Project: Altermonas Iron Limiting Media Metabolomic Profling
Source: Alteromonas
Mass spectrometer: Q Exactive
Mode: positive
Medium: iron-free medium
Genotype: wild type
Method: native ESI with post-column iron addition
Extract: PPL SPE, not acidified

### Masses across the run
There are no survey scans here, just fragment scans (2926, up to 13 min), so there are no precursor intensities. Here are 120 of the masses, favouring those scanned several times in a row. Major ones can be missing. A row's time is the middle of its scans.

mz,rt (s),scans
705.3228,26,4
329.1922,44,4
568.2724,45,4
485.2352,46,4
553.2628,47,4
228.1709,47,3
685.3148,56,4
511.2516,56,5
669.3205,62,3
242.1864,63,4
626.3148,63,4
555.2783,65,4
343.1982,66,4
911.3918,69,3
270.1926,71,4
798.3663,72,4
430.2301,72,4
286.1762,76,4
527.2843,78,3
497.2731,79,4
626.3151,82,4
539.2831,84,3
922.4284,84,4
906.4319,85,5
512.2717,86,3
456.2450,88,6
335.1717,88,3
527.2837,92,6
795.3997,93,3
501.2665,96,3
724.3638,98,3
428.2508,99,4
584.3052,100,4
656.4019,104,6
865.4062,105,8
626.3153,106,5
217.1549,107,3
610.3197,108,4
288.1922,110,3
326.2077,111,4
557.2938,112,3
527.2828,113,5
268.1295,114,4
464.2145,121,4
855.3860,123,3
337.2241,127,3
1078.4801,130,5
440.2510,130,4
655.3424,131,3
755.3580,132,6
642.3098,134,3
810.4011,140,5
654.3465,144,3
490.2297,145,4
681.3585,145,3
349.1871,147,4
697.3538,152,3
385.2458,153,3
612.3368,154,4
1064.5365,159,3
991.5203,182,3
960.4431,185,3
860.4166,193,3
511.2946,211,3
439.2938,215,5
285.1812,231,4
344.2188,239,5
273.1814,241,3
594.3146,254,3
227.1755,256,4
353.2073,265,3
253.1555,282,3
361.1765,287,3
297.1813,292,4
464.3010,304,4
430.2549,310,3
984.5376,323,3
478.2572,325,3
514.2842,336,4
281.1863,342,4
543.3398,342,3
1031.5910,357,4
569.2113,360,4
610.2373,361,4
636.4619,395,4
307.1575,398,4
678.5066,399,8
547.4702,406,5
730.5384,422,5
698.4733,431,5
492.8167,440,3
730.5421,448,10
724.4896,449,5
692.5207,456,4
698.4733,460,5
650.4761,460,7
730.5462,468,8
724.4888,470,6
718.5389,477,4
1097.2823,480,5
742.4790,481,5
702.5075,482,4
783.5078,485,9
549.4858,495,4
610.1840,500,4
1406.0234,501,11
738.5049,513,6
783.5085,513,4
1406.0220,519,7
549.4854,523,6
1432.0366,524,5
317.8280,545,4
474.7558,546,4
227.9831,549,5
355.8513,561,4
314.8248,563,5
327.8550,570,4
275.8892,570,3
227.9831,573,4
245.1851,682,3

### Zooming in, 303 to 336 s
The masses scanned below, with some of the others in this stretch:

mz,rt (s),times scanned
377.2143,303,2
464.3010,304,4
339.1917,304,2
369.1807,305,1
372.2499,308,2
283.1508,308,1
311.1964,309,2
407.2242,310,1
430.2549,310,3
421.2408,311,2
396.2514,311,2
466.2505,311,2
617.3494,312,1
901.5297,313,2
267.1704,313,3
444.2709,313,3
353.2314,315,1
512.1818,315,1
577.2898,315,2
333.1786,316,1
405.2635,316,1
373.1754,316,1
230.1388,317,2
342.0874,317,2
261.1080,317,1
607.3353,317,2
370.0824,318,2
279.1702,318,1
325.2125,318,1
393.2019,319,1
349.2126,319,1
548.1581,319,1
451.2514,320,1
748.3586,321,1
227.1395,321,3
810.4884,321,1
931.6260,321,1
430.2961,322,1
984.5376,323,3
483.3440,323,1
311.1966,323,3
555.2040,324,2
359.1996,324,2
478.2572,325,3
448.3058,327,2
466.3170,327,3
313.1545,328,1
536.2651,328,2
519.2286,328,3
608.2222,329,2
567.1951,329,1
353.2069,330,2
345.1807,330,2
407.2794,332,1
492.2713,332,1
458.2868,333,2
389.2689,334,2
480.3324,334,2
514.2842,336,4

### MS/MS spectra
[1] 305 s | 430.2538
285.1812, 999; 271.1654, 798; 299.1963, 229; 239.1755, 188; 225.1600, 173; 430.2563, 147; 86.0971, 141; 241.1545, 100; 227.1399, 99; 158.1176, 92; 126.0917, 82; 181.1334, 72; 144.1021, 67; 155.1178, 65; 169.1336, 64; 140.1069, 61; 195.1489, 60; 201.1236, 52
Ion C20H36N3O7+, likely [M+H]+ of C20H35N3O7; structure open.
Peak assignments:
86.0971: C5H12N+
126.0917: C7H12NO+
140.1069: C8H14NO+
144.1021: C7H14NO2+
155.1178: C8H15N2O+
158.1176: C8H16NO2+
169.1336: C9H17N2O+
181.1334: C10H17N2O+
195.1489: C11H19N2O+
201.1236: C9H17N2O3+
225.1600: C12H21N2O2+
227.1399: C11H19N2O3+
239.1755: C13H23N2O2+ (C7H13NO5 lost)
241.1545: C12H21N2O3+ (C8H15NO4 lost)
271.1654: C13H23N2O4+ (C7H13NO3 lost)
285.1812: C14H25N2O4+ (C6H11NO3 lost)
299.1963: C15H27N2O4+ (C5H9NO3 lost)
430.2563: C20H36N3O7+ precursor

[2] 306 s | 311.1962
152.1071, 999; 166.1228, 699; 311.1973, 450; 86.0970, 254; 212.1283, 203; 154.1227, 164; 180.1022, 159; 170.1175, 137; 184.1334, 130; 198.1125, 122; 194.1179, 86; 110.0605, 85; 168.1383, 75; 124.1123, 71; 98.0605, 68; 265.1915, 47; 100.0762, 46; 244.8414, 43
Ion C16H27N2O4+, likely [M+H]+ of C16H26N2O4; structure open. Class: Carboxylic acids and derivatives.
Peak assignments:
86.0970: C5H12N+
98.0605: C5H8NO+
100.0762: C5H10NO+
110.0605: C6H8NO+
124.1123: C8H14N+ (C8H13NO4 lost)
152.1071: C9H14NO+ (C7H13NO3 lost)
154.1227: C9H16NO+ (C7H11NO3 lost)
166.1228: C10H16NO+ (C6H11NO3 lost)
168.1383: C10H18NO+ (C6H9NO3 lost)
170.1175: C9H16NO2+ (C7H11NO2 lost)
180.1022: C10H14NO2+ (C6H13NO2 lost)
184.1334: C10H18NO2+ (C6H9NO2 lost)
194.1179: C11H16NO2+ (C5H11NO2 lost)
198.1125: C10H16NO3+ (C6H11NO lost)
212.1283: C11H18NO3+ (C5H9NO lost)
265.1915: C15H25N2O2+ (CH2O2 lost)
311.1973: C16H27N2O4+ precursor

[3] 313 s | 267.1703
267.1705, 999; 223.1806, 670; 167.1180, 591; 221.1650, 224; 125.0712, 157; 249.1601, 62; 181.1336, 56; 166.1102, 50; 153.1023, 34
Ion formula C14H23N2O3+; adduct and structure open. Class: Diazines.
Peak assignments:
125.0712: C6H9N2O+ (C8H14O2 lost)
153.1023: C8H13N2O+ (C6H10O2 lost)
167.1180: C9H15N2O+ (C5H8O2 lost)
181.1336: C10H17N2O+ (C4H6O2 lost)
221.1650: C13H21N2O+ (CH2O2 lost)
223.1806: C13H23N2O+ (CO2 lost)
249.1601: C14H21N2O2+ (H2O lost)
267.1705: C14H23N2O3+ precursor

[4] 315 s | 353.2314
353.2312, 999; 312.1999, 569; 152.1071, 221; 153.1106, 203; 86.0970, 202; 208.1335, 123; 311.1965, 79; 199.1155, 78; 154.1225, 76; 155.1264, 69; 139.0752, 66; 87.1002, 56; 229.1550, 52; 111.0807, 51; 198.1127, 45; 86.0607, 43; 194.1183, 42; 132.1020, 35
Fragments with one fitting formula: 154.1225 C9H16NO+, 152.1071 C9H14NO+, 132.1020 C6H14NO2+, 111.0807 C7H11O+, 86.0970 C5H12N+, 86.0607 C4H8NO+. Possible markers: 86.0970 (leucine or isoleucine immonium).

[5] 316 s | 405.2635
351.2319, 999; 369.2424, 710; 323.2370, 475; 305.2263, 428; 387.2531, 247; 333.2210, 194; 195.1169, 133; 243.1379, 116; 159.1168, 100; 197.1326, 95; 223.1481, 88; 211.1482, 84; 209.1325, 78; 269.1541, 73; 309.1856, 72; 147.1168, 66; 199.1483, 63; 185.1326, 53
3a-7,12-diketo-cholanic-acid, C24H36O5, [M+H]+, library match (level 2). SMILES C(=O)(O)CCC(C)C1CCC2C3C(=O)CC4CC(O)CCC4(C)C3CC(=O)C12C. Compound class: Lipids and lipid-like molecules > Steroids and steroid derivatives.
Peak assignments:
147.1168: C11H15+
159.1168: C12H15+
185.1326: C14H17+
195.1169: C15H15+
197.1326: C15H17+
199.1483: C15H19+
209.1325: C16H17+
211.1482: C16H19+ (C8H18O5 lost)
243.1379: C16H19O2+ (C8H18O3 lost)
305.2263: C23H29+
309.1856: C21H25O2+
323.2370: C23H31O+
333.2210: C24H29O+
351.2319: C24H31O2+ (3 H2O lost)
369.2424: C24H33O3+ (2 H2O lost)
387.2531: C24H35O4+ (H2O lost)

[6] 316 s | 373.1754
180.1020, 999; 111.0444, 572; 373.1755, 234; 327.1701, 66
Ion C20H25N2O5+, likely [M+H]+ of C20H24N2O5; structure open. Class: Carboxylic acids and derivatives.
Candidates for C20H24N2O5 [M+H]+, with the chance of each:
O=C(O)C(Cc1ccccc1)NC(=O)C1CCCN1Cc1ccc(CO)o1 (in silico) (22%)
something else (78%)
Peak assignments:
111.0444: C6H7O2+
180.1020: C10H14NO2+ (C10H11NO3 lost)
327.1701: C19H23N2O3+ (CH2O2 lost)
373.1755: C20H25N2O5+ precursor

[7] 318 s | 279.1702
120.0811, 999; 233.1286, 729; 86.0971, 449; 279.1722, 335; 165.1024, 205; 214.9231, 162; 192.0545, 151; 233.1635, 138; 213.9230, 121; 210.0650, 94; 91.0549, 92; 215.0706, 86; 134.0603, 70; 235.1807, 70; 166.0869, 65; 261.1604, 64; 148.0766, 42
Ion formula C15H23N2O3+; adduct and structure open. Class: Carboxylic acids and derivatives.
Peak assignments:
86.0971: C5H12N+ (C10H11NO3 lost)
91.0549: C7H7+ (C8H16N2O3 lost)
120.0811: C8H10N+ (C7H13NO3 lost)
134.0603: C8H8NO+ (C7H15NO2 lost)
148.0766: C9H10NO+ (C6H13NO2 lost)
165.1024: C9H13N2O+ (C6H10O2 lost)
166.0869: C9H12NO2+ (C6H11NO lost)
233.1286: C13H17N2O2+ (C2H6O lost)
235.1807: C14H23N2O+ (CO2 lost)
261.1604: C15H21N2O2+ (H2O lost)
279.1722: C15H23N2O3+ precursor

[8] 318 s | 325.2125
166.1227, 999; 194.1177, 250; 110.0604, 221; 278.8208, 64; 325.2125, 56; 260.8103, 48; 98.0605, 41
Ion C17H29N2O4+, likely [M+H]+ of C17H28N2O4; structure open. Class: Carboxylic acids and derivatives.
Peak assignments:
98.0605: C5H8NO+
110.0604: C6H8NO+
166.1227: C10H16NO+ (C7H13NO3 lost)
194.1177: C11H16NO2+ (C6H13NO2 lost)
325.2125: C17H29N2O4+ precursor

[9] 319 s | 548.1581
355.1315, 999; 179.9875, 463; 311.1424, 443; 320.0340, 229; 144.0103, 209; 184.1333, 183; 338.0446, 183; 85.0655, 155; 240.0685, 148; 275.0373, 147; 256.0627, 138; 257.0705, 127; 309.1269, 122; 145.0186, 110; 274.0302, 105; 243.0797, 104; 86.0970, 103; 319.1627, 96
Fragments with one fitting formula: 86.0970 C5H12N+, 85.0655 C5H9O+.

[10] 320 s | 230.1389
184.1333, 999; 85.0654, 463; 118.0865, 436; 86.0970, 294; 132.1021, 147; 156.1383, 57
Ion C11H20NO4+, likely [M+H]+ of C11H19NO4; structure open. Class: Carboxylic acids and derivatives.
Candidates for C11H19NO4 [M+H]+, with the chance of each:
3-methyl-2-(5-oxohexanoylamino)butanoic acid, CC(=O)CCCC(=O)NC(C(=O)O)C(C)C (15%)
CCC(C)C(=O)C(=O)NC(C(=O)O)C(C)C (in silico) (6%)
3-methyl-2-[(4-methyl-2-oxopentanoyl)amino]butanoic acid, CC(C)CC(=O)C(=O)NC(C(=O)O)C(C)C (in silico) (3%)
something else (76%)
Peak assignments:
85.0654: C5H9O+ (C6H11NO3 lost)
86.0970: C5H12N+ (C6H8O4 lost)
118.0865: C5H12NO2+ (C6H8O2 lost)
132.1021: C6H14NO2+ (C5H6O2 lost)
156.1383: C9H18NO+ (C2H2O3 lost)
184.1333: C10H18NO2+ (CH2O2 lost)

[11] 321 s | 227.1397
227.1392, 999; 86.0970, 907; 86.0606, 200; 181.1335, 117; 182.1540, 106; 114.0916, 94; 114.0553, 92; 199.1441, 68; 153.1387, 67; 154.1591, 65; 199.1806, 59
Ion formula C11H19N2O3+; adduct and structure open.
Peak assignments:
86.0606: C4H8NO+ (C7H11NO2 lost)
86.0970: C5H12N+ (C6H7NO3 lost)
114.0553: C5H8NO2+ (C6H11NO lost)
114.0916: C6H12NO+ (C5H7NO2 lost)
153.1387: C9H17N2+ (C2H2O3 lost)
181.1335: C10H17N2O+ (CH2O2 lost)
199.1441: C10H19N2O2+ (CO lost)
227.1392: C11H19N2O3+ precursor

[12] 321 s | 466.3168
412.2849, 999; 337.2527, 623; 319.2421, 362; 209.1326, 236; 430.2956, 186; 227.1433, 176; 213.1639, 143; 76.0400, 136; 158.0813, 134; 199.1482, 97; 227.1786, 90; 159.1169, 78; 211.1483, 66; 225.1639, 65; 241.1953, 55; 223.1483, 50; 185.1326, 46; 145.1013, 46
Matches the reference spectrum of glycocholic acid. Formula C26H43NO6, ion [M+H]+, structure CC(CCC(=O)NCC(=O)O)C1CCC2C3C(O)CC4CC(O)CCC4(C)C3CC(O)C12C. Regioisomers cannot be ruled out by MS2.
Peak assignments:
76.0400: C2H6NO2+
145.1013: C11H13+
158.0813: C7H12NO3+
159.1169: C12H15+
185.1326: C14H17+
199.1482: C15H19+
209.1326: C16H17+
211.1483: C16H19+
213.1639: C16H21+
223.1483: C17H19+
225.1639: C17H21+
227.1433: C16H19O+
241.1953: C18H25+
319.2421: C24H31+
337.2527: C24H33O+
412.2849: C26H38NO3+ (3 H2O lost)
430.2956: C26H40NO4+ (2 H2O lost)

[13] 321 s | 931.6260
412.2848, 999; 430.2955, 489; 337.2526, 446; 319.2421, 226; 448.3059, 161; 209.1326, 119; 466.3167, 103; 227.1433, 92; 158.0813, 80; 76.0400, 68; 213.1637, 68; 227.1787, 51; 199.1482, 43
Ion formula C52H87N2O12+; adduct and structure open. Class: Steroids and steroid derivatives.
Peak assignments:
76.0400: C2H6NO2+
158.0813: C7H12NO3+
199.1482: C15H19+
209.1326: C16H17+
213.1637: C16H21+
227.1433: C16H19O+
319.2421: C24H31+
337.2526: C24H33O+
412.2848: C26H38NO3+
430.2955: C26H40NO4+
448.3059: C26H42NO5+
466.3167: C26H44NO6+

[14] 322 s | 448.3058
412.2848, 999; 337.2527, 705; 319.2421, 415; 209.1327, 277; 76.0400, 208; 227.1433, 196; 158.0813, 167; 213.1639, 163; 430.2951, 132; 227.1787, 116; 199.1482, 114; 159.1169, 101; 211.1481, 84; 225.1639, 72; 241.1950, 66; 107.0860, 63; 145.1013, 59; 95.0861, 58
Appears at about the same time as scan 12, and together they fit one molecule, C26H43NO6, as [M+H]+ there and [M+H-H2O]+ here. So this ion is probably C26H42NO5+.
Peak assignments:
76.0400: C2H6NO2+
95.0861: C7H11+
107.0860: C8H11+
145.1013: C11H13+
158.0813: C7H12NO3+
159.1169: C12H15+
199.1482: C15H19+
209.1327: C16H17+
211.1481: C16H19+
213.1639: C16H21+
225.1639: C17H21+
227.1433: C16H19O+
241.1950: C18H25+
319.2421: C24H31+
337.2527: C24H33O+
412.2848: C26H38NO3+ (2 H2O lost)
430.2951: C26H40NO4+ (H2O lost)

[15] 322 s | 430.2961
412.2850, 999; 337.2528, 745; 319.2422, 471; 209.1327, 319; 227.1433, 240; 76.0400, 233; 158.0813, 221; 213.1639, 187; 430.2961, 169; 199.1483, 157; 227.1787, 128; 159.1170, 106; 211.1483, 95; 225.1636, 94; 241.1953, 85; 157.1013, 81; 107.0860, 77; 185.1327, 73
Ion formula C26H40NO4+; adduct and structure open. Class: Steroids and steroid derivatives.
Peak assignments:
76.0400: C2H6NO2+
107.0860: C8H11+
157.1013: C12H13+
158.0813: C7H12NO3+
159.1170: C12H15+
185.1327: C14H17+
199.1483: C15H19+
209.1327: C16H17+
211.1483: C16H19+
213.1639: C16H21+
225.1636: C17H21+
227.1433: C16H19O+
241.1953: C18H25+ (C8H15NO4 lost)
319.2422: C24H31+
337.2528: C24H33O+ (C2H7NO3 lost)
412.2850: C26H38NO3+ (H2O lost)
430.2961: C26H40NO4+ precursor

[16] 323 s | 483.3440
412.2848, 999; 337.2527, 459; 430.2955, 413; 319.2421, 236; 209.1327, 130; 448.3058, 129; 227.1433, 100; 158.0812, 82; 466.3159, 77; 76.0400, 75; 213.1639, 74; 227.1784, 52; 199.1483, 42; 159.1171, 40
Elutes with scan 12, and together they fit one molecule, C26H43NO6, as [M+H]+ there and [M+NH4]+ here. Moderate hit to glycocholic acid, O=C(CCC(C)C1CCC2C3C(O)CC4CC(O)CCC4(C)C3CC(O)C12C)NCC(=O)O; C26H43NO6 as [M+NH4]+. The formula is firmer than the structure.
Peak assignments:
76.0400: C2H6NO2+
158.0812: C7H12NO3+
159.1171: C12H15+
199.1483: C15H19+
209.1327: C16H17+
213.1639: C16H21+
227.1433: C16H19O+
319.2421: C24H31+
337.2527: C24H33O+
412.2848: C26H38NO3+
430.2955: C26H40NO4+ (2 H2O + NH3 lost)

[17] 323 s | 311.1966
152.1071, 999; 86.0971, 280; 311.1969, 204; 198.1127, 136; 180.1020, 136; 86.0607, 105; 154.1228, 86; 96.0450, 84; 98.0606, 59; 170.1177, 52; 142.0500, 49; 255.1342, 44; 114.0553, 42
Ion formula C16H27N2O4+; adduct and structure open.
Peak assignments:
86.0607: C4H8NO+
86.0971: C5H12N+
96.0450: C5H6NO+
98.0606: C5H8NO+
114.0553: C5H8NO2+ (C11H19NO2 lost)
142.0500: C6H8NO3+ (C10H19NO lost)
152.1071: C9H14NO+ (C7H13NO3 lost)
154.1228: C9H16NO+ (C7H11NO3 lost)
170.1177: C9H16NO2+ (C7H11NO2 lost)
180.1020: C10H14NO2+ (C6H13NO2 lost)
198.1127: C10H16NO3+ (C6H11NO lost)
255.1342: C12H19N2O4+ (C4H8 lost)
311.1969: C16H27N2O4+ precursor

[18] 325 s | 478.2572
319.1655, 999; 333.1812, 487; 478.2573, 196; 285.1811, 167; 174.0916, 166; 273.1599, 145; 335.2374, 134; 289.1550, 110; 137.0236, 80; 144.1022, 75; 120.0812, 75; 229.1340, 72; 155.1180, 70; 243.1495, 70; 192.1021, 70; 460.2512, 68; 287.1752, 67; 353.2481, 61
Ion C24H36N3O7+, likely [M+H]+ of C24H35N3O7; structure open. Class: Carboxylic acids and derivatives.
Peak assignments:
120.0812: C8H10N+
137.0236: C7H5O3+
144.1022: C7H14NO2+
155.1180: C8H15N2O+
174.0916: C11H12NO+
192.1021: C11H14NO2+
229.1340: C14H17N2O+
243.1495: C15H19N2O+
273.1599: C16H21N2O2+
285.1811: C14H25N2O4+ (C10H11NO3 lost)
287.1752: C17H23N2O2+ (C7H13NO5 lost)
289.1550: C16H21N2O3+ (C8H15NO4 lost)
319.1655: C17H23N2O4+ (C7H13NO3 lost)
333.1812: C18H25N2O4+ (C6H11NO3 lost)
335.2374: C22H29N3+•
478.2573: C24H36N3O7+ precursor

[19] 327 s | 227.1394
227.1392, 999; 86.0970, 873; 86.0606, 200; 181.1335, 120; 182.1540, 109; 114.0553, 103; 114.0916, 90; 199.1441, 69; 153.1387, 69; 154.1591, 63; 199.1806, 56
Ion formula C11H19N2O3+; adduct and structure open.
Peak assignments:
86.0606: C4H8NO+ (C7H11NO2 lost)
86.0970: C5H12N+ (C6H7NO3 lost)
114.0553: C5H8NO2+ (C6H11NO lost)
114.0916: C6H12NO+ (C5H7NO2 lost)
153.1387: C9H17N2+ (C2H2O3 lost)
181.1335: C10H17N2O+ (CH2O2 lost)
199.1441: C10H19N2O2+ (CO lost)
227.1392: C11H19N2O3+ precursor

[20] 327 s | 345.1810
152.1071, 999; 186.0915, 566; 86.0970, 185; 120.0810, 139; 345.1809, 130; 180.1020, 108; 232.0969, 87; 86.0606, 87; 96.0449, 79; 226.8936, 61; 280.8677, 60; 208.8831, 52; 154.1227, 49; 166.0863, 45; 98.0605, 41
Ion C19H25N2O4+, likely [M+H]+ of C19H24N2O4; structure open. Class: Carboxylic acids and derivatives.
Peak assignments:
86.0606: C4H8NO+
86.0970: C5H12N+
96.0449: C5H6NO+
98.0605: C5H8NO+
120.0810: C8H10N+
152.1071: C9H14NO+ (C10H11NO3 lost)
154.1227: C9H16NO+ (C10H9NO3 lost)
166.0863: C9H12NO2+ (C10H13NO2 lost)
180.1020: C10H14NO2+ (C9H11NO2 lost)
186.0915: C12H12NO+ (C7H13NO3 lost)
232.0969: C13H14NO3+ (C6H11NO lost)
345.1809: C19H25N2O4+ precursor

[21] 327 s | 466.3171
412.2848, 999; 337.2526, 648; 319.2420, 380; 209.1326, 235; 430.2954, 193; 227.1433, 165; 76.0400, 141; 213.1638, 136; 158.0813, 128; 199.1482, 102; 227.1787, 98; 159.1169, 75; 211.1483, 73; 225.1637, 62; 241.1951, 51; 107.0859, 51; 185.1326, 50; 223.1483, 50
[M+H]+, C26H43NO6, C(C)(CCC(=O)NCC(=O)O)C1CCC2C3C(O)CC4CC(O)CCC4(C)C3CC(O)C12C, glycocholic acid [level 2].
Peak assignments:
76.0400: C2H6NO2+
107.0859: C8H11+
158.0813: C7H12NO3+
159.1169: C12H15+
185.1326: C14H17+
199.1482: C15H19+
209.1326: C16H17+
211.1483: C16H19+
213.1638: C16H21+
223.1483: C17H19+
225.1637: C17H21+
227.1433: C16H19O+
241.1951: C18H25+
319.2420: C24H31+
337.2526: C24H33O+
412.2848: C26H38NO3+ (3 H2O lost)
430.2954: C26H40NO4+ (2 H2O lost)

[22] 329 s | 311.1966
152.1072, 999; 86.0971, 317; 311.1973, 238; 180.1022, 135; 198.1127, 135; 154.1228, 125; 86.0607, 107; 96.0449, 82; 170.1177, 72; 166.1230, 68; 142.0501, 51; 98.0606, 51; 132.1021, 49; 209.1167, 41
Ion formula C16H27N2O4+; adduct and structure open. Class: Carboxylic acids and derivatives.
Peak assignments:
86.0607: C4H8NO+
86.0971: C5H12N+
96.0449: C5H6NO+
98.0606: C5H8NO+
132.1021: C6H14NO2+ (C10H13NO2 lost)
142.0501: C6H8NO3+ (C10H19NO lost)
152.1072: C9H14NO+ (C7H13NO3 lost)
154.1228: C9H16NO+ (C7H11NO3 lost)
166.1230: C10H16NO+ (C6H11NO3 lost)
170.1177: C9H16NO2+ (C7H11NO2 lost)
180.1022: C10H14NO2+ (C6H13NO2 lost)
198.1127: C10H16NO3+ (C6H11NO lost)
209.1167: C12H17O3+ (C4H10N2O lost)
311.1973: C16H27N2O4+ precursor

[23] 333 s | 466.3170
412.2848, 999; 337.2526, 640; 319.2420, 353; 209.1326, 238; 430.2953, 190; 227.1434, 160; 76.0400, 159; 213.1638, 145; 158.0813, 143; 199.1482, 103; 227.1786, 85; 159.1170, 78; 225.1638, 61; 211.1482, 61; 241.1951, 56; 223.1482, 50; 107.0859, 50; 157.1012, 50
Level 2: glycocholic acid | C26H43NO6 | [M+H]+ | CC(CCC(=O)NCC(=O)O)C1CCC2C3C(O)CC4CC(O)CCC4(C)C3CC(O)C12C. Belongs to Steroids and steroid derivatives.
Peak assignments:
76.0400: C2H6NO2+
107.0859: C8H11+
157.1012: C12H13+
158.0813: C7H12NO3+
159.1170: C12H15+
199.1482: C15H19+
209.1326: C16H17+
211.1482: C16H19+
213.1638: C16H21+
223.1482: C17H19+
225.1638: C17H21+
227.1434: C16H19O+
241.1951: C18H25+
319.2420: C24H31+
337.2526: C24H33O+
412.2848: C26H38NO3+ (3 H2O lost)
430.2953: C26H40NO4+ (2 H2O lost)

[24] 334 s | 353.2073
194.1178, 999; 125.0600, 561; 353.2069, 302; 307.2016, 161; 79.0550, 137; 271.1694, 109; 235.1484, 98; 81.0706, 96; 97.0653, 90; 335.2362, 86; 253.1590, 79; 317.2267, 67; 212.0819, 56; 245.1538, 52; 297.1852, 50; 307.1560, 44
Ion C18H29N2O5+, likely [M+H]+ of C18H28N2O5; structure open.
Peak assignments:
79.0550: C6H7+
81.0706: C6H9+
97.0653: C6H9O+
125.0600: C7H9O2+
194.1178: C11H16NO2+ (C7H13NO3 lost)
245.1538: C16H21O2+ (C2H8N2O3 lost)
307.2016: C17H27N2O3+ (CH2O2 lost)
353.2069: C18H29N2O5+ precursor

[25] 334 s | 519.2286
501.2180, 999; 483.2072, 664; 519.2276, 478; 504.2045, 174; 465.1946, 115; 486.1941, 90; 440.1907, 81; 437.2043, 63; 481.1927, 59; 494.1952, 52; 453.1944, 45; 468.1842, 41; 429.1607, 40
Formula C33H30N2O4 ([M+H]+), rings plus double bonds: 20. No structure assigned.
Peak assignments:
429.1607: C29H21N2O2+ (C4H10O2 lost)
465.1946: C30H27NO4+•
483.2072: C33H27N2O2+ (2 H2O lost)
501.2180: C33H29N2O3+ (H2O lost)
504.2045: C32H28N2O4+•
519.2276: C33H31N2O4+ precursor

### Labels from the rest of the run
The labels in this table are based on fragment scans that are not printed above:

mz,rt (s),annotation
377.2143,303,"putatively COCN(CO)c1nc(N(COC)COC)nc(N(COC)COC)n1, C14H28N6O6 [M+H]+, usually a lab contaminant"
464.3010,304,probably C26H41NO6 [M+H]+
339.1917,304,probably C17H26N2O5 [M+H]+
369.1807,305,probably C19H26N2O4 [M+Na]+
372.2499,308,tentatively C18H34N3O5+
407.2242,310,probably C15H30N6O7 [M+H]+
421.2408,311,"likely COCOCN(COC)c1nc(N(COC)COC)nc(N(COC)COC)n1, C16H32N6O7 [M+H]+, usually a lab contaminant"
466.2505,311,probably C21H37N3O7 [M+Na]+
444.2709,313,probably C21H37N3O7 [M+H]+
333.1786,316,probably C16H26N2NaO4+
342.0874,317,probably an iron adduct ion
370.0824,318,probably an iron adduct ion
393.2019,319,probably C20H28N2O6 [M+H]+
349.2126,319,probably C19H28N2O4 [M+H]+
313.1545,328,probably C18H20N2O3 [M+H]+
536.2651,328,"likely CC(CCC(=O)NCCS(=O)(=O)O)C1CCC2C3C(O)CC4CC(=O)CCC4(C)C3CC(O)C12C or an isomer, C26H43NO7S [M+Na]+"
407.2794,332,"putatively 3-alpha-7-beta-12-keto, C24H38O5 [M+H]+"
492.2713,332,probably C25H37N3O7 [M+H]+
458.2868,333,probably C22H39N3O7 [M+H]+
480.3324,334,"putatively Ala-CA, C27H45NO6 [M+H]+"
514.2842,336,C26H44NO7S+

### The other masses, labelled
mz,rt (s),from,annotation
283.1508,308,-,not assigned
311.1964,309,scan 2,probably C16H26N2O4 [M+H]+
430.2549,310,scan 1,probably C20H35N3O7 [M+H]+
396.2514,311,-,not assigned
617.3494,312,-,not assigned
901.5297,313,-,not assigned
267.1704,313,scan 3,C14H23N2O3+
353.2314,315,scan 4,not assigned
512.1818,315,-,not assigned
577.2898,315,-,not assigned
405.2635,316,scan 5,"putatively 3a-7,12-diketo-cholanic-acid, C24H36O5 [M+H]+"
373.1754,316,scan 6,probably C20H24N2O5 [M+H]+
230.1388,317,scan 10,probably C11H19NO4 [M+H]+
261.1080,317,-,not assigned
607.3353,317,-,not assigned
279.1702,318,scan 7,C15H23N2O3+
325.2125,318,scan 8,probably C17H28N2O4 [M+H]+
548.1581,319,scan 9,not assigned
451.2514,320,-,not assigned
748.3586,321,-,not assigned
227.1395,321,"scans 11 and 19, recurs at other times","C11H19N2O3+ (perhaps background, or a peak's tail)"
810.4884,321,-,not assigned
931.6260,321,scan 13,C52H87N2O12+
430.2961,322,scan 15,C26H40NO4+
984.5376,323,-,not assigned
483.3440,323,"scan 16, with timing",probably [M+NH4]+ of the molecule that gives 466.3170 (putatively glycocholic acid)
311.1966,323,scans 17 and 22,C16H27N2O4+
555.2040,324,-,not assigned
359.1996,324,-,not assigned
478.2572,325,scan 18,probably C24H35N3O7 [M+H]+
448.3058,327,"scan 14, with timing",probably [M+H-H2O]+ of the molecule that gives 466.3170 (putatively glycocholic acid)
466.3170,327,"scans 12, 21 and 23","putatively glycocholic acid, C26H43NO6 [M+H]+"
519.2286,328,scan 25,probably C33H30N2O4 [M+H]+
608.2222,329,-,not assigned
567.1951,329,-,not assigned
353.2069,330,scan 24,probably C18H28N2O5 [M+H]+
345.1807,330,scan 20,probably C19H24N2O4 [M+H]+
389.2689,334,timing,probably [M+H-H2O]+ of the molecule that gives 407.2794 (putatively 3-alpha-7-beta-12-keto)

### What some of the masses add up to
- At 327 s, 3 masses probably come from one molecule, putatively glycocholic acid (C26H43NO6): 466.3170 [M+H]+, 483.3440 [M+NH4]+ and 448.3058 [M+H-H2O]+.
- At 332 s, 2 masses probably come from one molecule, putatively 3-alpha-7-beta-12-keto (C24H38O5): 407.2794 [M+H]+ and 389.2689 [M+H-H2O]+.